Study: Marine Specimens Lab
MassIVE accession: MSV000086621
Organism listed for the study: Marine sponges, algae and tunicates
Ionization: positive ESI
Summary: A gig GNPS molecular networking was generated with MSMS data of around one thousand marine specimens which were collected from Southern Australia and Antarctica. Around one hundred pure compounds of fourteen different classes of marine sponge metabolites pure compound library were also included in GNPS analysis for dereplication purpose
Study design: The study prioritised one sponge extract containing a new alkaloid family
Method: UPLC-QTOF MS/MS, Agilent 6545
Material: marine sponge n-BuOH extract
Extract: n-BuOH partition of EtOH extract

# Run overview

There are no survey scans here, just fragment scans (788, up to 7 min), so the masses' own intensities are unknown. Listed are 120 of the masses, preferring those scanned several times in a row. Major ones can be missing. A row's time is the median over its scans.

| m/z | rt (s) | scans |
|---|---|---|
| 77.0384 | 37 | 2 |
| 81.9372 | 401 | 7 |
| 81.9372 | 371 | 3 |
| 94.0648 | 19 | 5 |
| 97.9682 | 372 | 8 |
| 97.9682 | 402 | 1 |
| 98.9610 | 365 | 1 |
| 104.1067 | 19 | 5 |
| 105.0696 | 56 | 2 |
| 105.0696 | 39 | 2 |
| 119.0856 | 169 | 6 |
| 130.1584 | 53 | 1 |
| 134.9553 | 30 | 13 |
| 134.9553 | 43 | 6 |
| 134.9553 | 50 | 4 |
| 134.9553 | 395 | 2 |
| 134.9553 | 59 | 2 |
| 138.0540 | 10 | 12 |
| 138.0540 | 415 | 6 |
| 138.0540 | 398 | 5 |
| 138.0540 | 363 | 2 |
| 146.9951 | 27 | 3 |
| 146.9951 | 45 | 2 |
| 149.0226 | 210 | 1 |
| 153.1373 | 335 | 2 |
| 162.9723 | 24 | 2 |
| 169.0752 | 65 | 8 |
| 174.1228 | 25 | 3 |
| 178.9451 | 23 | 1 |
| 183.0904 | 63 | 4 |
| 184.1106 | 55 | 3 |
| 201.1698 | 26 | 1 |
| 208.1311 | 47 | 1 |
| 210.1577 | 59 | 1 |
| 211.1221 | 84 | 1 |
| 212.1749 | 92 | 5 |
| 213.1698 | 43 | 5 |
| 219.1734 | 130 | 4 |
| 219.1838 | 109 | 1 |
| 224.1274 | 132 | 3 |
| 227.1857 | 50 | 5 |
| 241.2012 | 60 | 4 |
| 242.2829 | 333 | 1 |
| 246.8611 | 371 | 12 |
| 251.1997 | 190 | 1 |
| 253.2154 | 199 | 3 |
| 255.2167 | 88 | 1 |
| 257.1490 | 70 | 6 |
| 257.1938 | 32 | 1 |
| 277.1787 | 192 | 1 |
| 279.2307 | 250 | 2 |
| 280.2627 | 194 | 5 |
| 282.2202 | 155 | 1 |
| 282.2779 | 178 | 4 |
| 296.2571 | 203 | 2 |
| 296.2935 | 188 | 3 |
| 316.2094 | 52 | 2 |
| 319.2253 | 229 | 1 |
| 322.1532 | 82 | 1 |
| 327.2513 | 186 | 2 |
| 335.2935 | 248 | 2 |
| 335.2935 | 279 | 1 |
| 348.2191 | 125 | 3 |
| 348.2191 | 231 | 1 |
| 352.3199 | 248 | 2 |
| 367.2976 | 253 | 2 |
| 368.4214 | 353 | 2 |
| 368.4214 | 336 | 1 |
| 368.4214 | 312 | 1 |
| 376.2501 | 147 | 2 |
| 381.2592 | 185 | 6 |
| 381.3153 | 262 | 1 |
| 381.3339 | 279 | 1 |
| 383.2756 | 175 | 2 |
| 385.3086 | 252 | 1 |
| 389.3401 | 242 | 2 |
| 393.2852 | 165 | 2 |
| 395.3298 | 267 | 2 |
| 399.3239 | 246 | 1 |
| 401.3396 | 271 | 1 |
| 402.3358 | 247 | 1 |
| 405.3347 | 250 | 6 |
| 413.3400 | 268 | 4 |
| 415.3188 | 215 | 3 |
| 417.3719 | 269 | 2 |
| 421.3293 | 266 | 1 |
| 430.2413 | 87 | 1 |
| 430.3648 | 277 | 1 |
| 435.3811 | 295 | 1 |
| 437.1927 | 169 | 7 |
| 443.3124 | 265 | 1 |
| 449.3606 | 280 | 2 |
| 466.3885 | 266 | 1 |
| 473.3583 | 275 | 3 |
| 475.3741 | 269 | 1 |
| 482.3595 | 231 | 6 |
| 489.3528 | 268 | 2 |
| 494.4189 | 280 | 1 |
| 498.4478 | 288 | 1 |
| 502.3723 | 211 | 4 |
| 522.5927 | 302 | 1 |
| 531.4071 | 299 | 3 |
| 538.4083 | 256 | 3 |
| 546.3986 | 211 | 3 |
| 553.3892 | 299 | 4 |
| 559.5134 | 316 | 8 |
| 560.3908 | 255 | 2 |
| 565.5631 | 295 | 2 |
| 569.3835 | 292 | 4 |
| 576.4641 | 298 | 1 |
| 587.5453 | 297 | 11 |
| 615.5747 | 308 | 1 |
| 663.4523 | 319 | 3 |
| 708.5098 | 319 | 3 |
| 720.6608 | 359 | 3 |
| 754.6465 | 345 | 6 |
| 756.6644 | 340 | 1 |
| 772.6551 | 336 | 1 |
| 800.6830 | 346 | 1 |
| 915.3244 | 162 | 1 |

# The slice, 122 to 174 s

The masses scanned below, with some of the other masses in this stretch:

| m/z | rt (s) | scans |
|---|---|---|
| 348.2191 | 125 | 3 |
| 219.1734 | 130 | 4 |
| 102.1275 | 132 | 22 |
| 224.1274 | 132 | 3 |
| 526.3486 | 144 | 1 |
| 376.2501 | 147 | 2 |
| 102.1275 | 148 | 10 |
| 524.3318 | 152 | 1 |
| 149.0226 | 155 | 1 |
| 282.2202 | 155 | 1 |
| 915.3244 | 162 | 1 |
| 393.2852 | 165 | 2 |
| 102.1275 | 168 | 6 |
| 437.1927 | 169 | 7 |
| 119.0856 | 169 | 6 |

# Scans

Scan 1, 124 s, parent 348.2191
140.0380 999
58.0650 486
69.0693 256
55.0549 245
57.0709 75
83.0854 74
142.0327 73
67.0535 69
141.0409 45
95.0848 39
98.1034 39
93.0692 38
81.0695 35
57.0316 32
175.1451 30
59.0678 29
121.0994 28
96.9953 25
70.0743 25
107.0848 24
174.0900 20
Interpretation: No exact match. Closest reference: FA 14:1 amide of taurine ([M+H]+ 334.2047), shifted by +14.0157 (+CH2). (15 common, 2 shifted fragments) Ion C17H34NO4S+, neutral C17H33NO4S. The scaffold is a hypothesis.
Peaks: 140.0380: C3H10NO3S+; 107.0848: C8H11+; 95.0848: C7H11+; 93.0692: C7H9+; 83.0854: C6H11+; 81.0695: C6H9+; 69.0693: C5H9+; 67.0535: C5H7+; 57.0709: C4H9+; 55.0549: C4H7+

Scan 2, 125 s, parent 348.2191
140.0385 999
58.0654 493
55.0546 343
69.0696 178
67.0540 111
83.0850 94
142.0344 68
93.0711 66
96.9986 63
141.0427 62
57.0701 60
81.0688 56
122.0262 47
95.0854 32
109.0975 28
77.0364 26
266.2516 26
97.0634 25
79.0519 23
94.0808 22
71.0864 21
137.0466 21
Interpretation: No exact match. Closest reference: FA 14:1 amide of taurine ([M+H]+ 334.2047), shifted by +14.0157 (+CH2). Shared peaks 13, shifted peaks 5. That gives C17H33NO4S ([M+H]+). The formula is firmer than the structure.
Peaks: 140.0385: C3H10NO3S+; 122.0262: C3H8NO2S+; 97.0634: C6H9O+; 95.0854: C7H11+; 93.0711: C7H9+; 83.0850: C6H11+; 81.0688: C6H9+; 71.0864: C5H11+; 69.0696: C5H9+; 67.0540: C5H7+; 57.0701: C4H9+; 55.0546: C4H7+

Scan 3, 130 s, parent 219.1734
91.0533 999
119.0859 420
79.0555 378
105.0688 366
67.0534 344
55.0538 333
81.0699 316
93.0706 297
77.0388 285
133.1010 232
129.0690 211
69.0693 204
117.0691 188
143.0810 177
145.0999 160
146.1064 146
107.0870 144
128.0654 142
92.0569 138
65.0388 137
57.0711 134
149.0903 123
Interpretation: Ion formula C15H23O+; adduct and structure open.
Peaks: 145.0999: C11H13+; 133.1010: C10H13+; 119.0859: C9H11+; 117.0691: C9H9+; 105.0688: C8H9+; 93.0706: C7H9+; 91.0533: C7H7+; 81.0699: C6H9+; 79.0555: C6H7+; 77.0388: C6H5+; 69.0693: C5H9+; 67.0534: C5H7+; 65.0388: C5H5+; 57.0711: C4H9+; 55.0538: C4H7+

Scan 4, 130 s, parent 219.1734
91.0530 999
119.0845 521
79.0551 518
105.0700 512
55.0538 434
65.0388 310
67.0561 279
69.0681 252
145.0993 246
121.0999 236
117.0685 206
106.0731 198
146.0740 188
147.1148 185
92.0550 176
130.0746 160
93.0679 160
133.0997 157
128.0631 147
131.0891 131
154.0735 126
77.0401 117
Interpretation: Ion formula C15H23O+; adduct and structure open.
Peaks: 133.0997: C10H13+; 121.0999: C9H13+; 119.0845: C9H11+; 117.0685: C9H9+; 105.0700: C8H9+; 91.0530: C7H7+; 79.0551: C6H7+; 65.0388: C5H5+; 55.0538: C4H7+

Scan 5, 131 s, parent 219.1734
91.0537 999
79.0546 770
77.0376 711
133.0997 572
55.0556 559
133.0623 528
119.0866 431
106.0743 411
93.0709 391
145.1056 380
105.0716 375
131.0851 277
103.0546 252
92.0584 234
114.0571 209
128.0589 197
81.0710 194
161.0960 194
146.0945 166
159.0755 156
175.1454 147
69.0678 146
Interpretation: Ion formula C15H23O+; adduct and structure open.
Peaks: 161.0960: C11H13O+; 133.0997: C10H13+; 131.0851: C10H11+; 119.0866: C9H11+; 103.0546: C8H7+; 93.0709: C7H9+; 91.0537: C7H7+; 81.0710: C6H9+; 79.0546: C6H7+; 77.0376: C6H5+; 55.0556: C4H7+

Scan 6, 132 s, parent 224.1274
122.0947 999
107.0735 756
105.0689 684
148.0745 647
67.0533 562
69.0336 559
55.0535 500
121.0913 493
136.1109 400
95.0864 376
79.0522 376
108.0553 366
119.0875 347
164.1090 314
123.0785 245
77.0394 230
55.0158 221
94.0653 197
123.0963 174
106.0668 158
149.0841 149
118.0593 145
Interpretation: Ion formula C12H18NO3+; adduct and structure open.
Peaks: 148.0745: C9H10NO+; 136.1109: C9H14N+; 105.0689: C8H9+; 95.0864: C7H11+; 94.0653: C6H8N+; 77.0394: C6H5+; 69.0336: C4H5O+; 67.0533: C5H7+; 55.0535: C4H7+

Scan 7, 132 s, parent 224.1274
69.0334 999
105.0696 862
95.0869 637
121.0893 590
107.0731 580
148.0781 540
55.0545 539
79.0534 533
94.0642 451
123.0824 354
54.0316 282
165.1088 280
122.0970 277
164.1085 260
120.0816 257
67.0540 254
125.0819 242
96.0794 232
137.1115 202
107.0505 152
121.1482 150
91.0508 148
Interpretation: Ion formula C12H18NO3+; adduct and structure open.
Peaks: 122.0970: C8H12N+; 120.0816: C8H10N+; 105.0696: C8H9+; 96.0794: C6H10N+; 95.0869: C7H11+; 94.0642: C6H8N+; 79.0534: C6H7+; 69.0334: C4H5O+; 67.0540: C5H7+; 55.0545: C4H7+

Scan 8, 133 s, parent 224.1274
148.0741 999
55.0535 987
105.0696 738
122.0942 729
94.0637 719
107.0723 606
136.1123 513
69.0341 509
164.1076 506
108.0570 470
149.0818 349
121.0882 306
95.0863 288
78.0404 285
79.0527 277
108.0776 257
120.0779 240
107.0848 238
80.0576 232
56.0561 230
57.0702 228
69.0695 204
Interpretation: Ion formula C12H18NO3+; adduct and structure open.
Peaks: 164.1076: C10H14NO+; 148.0741: C9H10NO+; 136.1123: C9H14N+; 107.0848: C8H11+; 105.0696: C8H9+; 95.0863: C7H11+; 94.0637: C6H8N+; 79.0527: C6H7+; 69.0695: C5H9+; 69.0341: C4H5O+; 57.0702: C4H9+; 55.0535: C4H7+

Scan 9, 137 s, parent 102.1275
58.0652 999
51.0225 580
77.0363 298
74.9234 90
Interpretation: Likely formula C6H15N ([M+H]+, ion C6H16N+).
Structure candidates, most likely first: Triethylamine, CCN(CC)CC as [M+H]+ (0.40); trimethyl(propyl)azanium, CCC[N+](C)(C)C as [M]+ (0.22); N,N-dimethylbutylamine, CCCCN(C)C as [M+H]+ (0.05); diethyl(dimethyl)azanium, CC[N+](C)(C)CC as [M]+ (0.04); not listed (0.29)
Peaks: 58.0652: C3H8N+

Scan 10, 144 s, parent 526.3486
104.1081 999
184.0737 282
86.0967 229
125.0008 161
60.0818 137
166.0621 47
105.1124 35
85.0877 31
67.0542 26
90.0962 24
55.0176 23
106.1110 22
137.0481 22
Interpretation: Tentatively the lipid LPC 17:0;O (C25H52NO8P, [M+H]+).
Peaks: 184.0737: C5H15NO4P+; 166.0621: C5H13NO3P+; 125.0008: C2H6O4P+; 104.1081: C5H14NO+; 86.0967: C5H12N+; 60.0818: C3H10N+

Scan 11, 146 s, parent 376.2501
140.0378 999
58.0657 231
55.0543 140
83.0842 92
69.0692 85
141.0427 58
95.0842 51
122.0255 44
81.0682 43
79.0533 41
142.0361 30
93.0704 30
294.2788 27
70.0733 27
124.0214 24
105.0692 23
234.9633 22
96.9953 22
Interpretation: [M+H]+ of C19H37NO4S; probably 2-[[(Z)-hexadec-9-enoyl]-methylamino]ethanesulfonic acid, CCCCCCC=CCCCCCCCC(=O)N(C)CCS(=O)(=O)O or a near isomer.
Peaks: 140.0378: C3H10NO3S+; 122.0255: C3H8NO2S+; 95.0842: C7H11+; 83.0842: C6H11+; 79.0533: C6H7+; 69.0692: C5H9+; 58.0657: C3H8N+; 55.0543: C4H7+

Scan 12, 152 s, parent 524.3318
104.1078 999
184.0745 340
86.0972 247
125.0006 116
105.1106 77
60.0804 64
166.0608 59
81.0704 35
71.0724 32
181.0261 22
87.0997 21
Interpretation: Likely formula C25H50NO8P ([M+H]+, ion C25H51NO8P+). Class: Glycerophospholipids.
Peaks: 125.0006: C2H6O4P+; 104.1078: C5H14NO+; 86.0972: C5H12N+; 60.0804: C3H10N+

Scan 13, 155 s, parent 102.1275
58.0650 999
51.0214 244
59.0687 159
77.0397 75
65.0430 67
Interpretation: Likely formula C6H15N ([M+H]+, ion C6H16N+). Class: Organonitrogen compounds.
Structure candidates for C6H15N [M+H]+, most likely first: Triethylamine, CCN(CC)CC (0.35); Dipropylamine, CCCNCCC (0.11); 1,3-Dimethylbutylamine, CC(C)CC(C)N (0.08); N,N-dimethylbutylamine, CCCCN(C)C (0.08); not listed (0.38)
Peaks: 58.0650: C3H8N+

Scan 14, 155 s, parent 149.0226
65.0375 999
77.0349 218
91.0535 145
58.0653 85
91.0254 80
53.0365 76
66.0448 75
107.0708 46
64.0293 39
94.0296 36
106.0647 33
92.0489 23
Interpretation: Candidate ion formulas, none certain: C8H5O3+, score 0.85. Top candidate: [M+H]+ of C8H4O3.

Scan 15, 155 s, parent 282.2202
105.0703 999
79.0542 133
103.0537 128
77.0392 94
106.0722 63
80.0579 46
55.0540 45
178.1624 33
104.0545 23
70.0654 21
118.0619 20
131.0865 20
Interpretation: Ion formula C20H28N+; adduct and structure open.
Peaks: 105.0703: C8H9+; 103.0537: C8H7+; 79.0542: C6H7+; 77.0392: C6H5+; 55.0540: C4H7+

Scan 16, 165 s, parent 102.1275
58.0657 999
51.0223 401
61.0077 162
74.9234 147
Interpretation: Likely formula C6H15N ([M+H]+, ion C6H16N+).
Structure candidates for C6H15N [M+H]+, most likely first: Triethylamine, CCN(CC)CC (0.38); 1,3-Dimethylbutylamine, CC(C)CC(C)N (0.10); Dipropylamine, CCCNCCC (0.10); N,N-dimethylbutylamine, CCCCN(C)C (0.08); not listed (0.34)
Peaks: 58.0657: C3H8N+

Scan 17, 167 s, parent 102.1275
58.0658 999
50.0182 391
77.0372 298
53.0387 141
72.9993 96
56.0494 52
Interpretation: Likely formula C6H15N ([M+H]+, ion C6H16N+).
Structure candidates for C6H15N [M+H]+, most likely first: Triethylamine, CCN(CC)CC (0.43); N,N-dimethylbutylamine, CCCCN(C)C (0.08); 1,3-Dimethylbutylamine, CC(C)CC(C)N (0.08); not listed (0.41)
Peaks: 58.0658: C3H8N+

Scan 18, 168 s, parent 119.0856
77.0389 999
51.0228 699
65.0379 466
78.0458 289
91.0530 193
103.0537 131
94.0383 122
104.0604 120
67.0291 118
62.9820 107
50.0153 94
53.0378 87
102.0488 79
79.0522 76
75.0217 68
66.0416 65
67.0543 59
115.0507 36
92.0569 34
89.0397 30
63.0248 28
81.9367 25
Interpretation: Ion formula C9H11+; adduct and structure open.
Peaks: 103.0537: C8H7+; 91.0530: C7H7+; 77.0389: C6H5+; 67.0543: C5H7+; 65.0379: C5H5+; 53.0378: C4H5+; 51.0228: C4H3+

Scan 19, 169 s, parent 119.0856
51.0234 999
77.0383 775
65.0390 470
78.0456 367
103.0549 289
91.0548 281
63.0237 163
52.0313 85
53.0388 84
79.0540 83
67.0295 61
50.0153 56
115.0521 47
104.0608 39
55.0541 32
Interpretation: Ion formula C9H11+; adduct and structure open.
Peaks: 103.0549: C8H7+; 91.0548: C7H7+; 79.0540: C6H7+; 77.0383: C6H5+; 65.0390: C5H5+; 63.0237: C5H3+; 53.0388: C4H5+; 51.0234: C4H3+

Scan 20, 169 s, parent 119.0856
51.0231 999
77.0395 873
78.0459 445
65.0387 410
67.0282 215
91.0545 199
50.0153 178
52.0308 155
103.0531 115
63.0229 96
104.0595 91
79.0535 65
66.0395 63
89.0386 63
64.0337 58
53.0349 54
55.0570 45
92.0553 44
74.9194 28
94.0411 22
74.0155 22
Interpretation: Ion formula C9H11+; adduct and structure open.
Peaks: 103.0531: C8H7+; 91.0545: C7H7+; 89.0386: C7H5+; 79.0535: C6H7+; 77.0395: C6H5+; 65.0387: C5H5+; 63.0229: C5H3+; 51.0231: C4H3+

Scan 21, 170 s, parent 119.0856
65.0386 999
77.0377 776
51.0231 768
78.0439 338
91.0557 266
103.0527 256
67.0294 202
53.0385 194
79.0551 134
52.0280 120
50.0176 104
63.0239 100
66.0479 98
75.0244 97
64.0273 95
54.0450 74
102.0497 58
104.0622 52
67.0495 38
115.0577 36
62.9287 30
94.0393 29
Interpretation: Ion formula C9H11+; adduct and structure open.
Peaks: 103.0527: C8H7+; 79.0551: C6H7+; 77.0377: C6H5+; 65.0386: C5H5+; 63.0239: C5H3+; 53.0385: C4H5+; 51.0231: C4H3+

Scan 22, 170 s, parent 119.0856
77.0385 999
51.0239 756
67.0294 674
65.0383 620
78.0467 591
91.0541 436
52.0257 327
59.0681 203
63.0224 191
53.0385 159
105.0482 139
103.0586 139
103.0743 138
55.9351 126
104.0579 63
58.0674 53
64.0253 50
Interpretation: Ion formula C9H11+; adduct and structure open.
Peaks: 91.0541: C7H7+; 77.0385: C6H5+; 65.0383: C5H5+; 63.0224: C5H3+; 53.0385: C4H5+; 51.0239: C4H3+

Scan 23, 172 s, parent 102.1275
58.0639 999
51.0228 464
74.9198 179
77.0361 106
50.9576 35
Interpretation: Likely formula C6H15N ([M+H]+, ion C6H16N+). Class: Organonitrogen compounds.
Structure candidates, most likely first: Triethylamine, CCN(CC)CC as [M+H]+ (0.40); trimethyl(propyl)azanium, CCC[N+](C)(C)C as [M]+ (0.22); N,N-dimethylbutylamine, CCCCN(C)C as [M+H]+ (0.05); diethyl(dimethyl)azanium, CC[N+](C)(C)CC as [M]+ (0.04); not listed (0.29)
Peaks: 58.0639: C3H8N+

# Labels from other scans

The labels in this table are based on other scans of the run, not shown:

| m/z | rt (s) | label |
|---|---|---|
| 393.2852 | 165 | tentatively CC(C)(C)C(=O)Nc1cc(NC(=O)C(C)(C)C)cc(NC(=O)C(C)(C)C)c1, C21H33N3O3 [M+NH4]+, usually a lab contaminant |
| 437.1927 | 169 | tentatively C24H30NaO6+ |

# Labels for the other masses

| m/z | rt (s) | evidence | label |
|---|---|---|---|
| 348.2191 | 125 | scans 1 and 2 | probably C17H33NO4S [M+H]+ |
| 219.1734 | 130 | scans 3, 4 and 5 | C15H23O+ |
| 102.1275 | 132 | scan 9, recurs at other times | probably C6H15N [M+H]+ (perhaps background, or a peak's tail) |
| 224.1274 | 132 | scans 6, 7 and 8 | C12H18NO3+ |
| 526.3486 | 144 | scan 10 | tentatively LPC 17:0;O, C25H52NO8P [M+H]+ |
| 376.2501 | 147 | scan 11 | likely 2-[[(Z)-hexadec-9-enoyl]-methylamino]ethanesulfonic acid or an isomer, C19H37NO4S [M+H]+, usually a lab contaminant |
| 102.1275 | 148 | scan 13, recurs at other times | probably C6H15N [M+H]+ (perhaps background, or a peak's tail) |
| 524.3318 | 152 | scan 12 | probably C25H50NO8P [M+H]+ |
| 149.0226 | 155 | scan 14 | unlabelled |
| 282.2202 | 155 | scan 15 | C20H28N+ |
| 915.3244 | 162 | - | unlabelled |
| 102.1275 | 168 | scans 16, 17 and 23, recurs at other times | probably C6H15N [M+H]+ (perhaps background, or a peak's tail) |
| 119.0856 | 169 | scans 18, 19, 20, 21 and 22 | C9H11+ |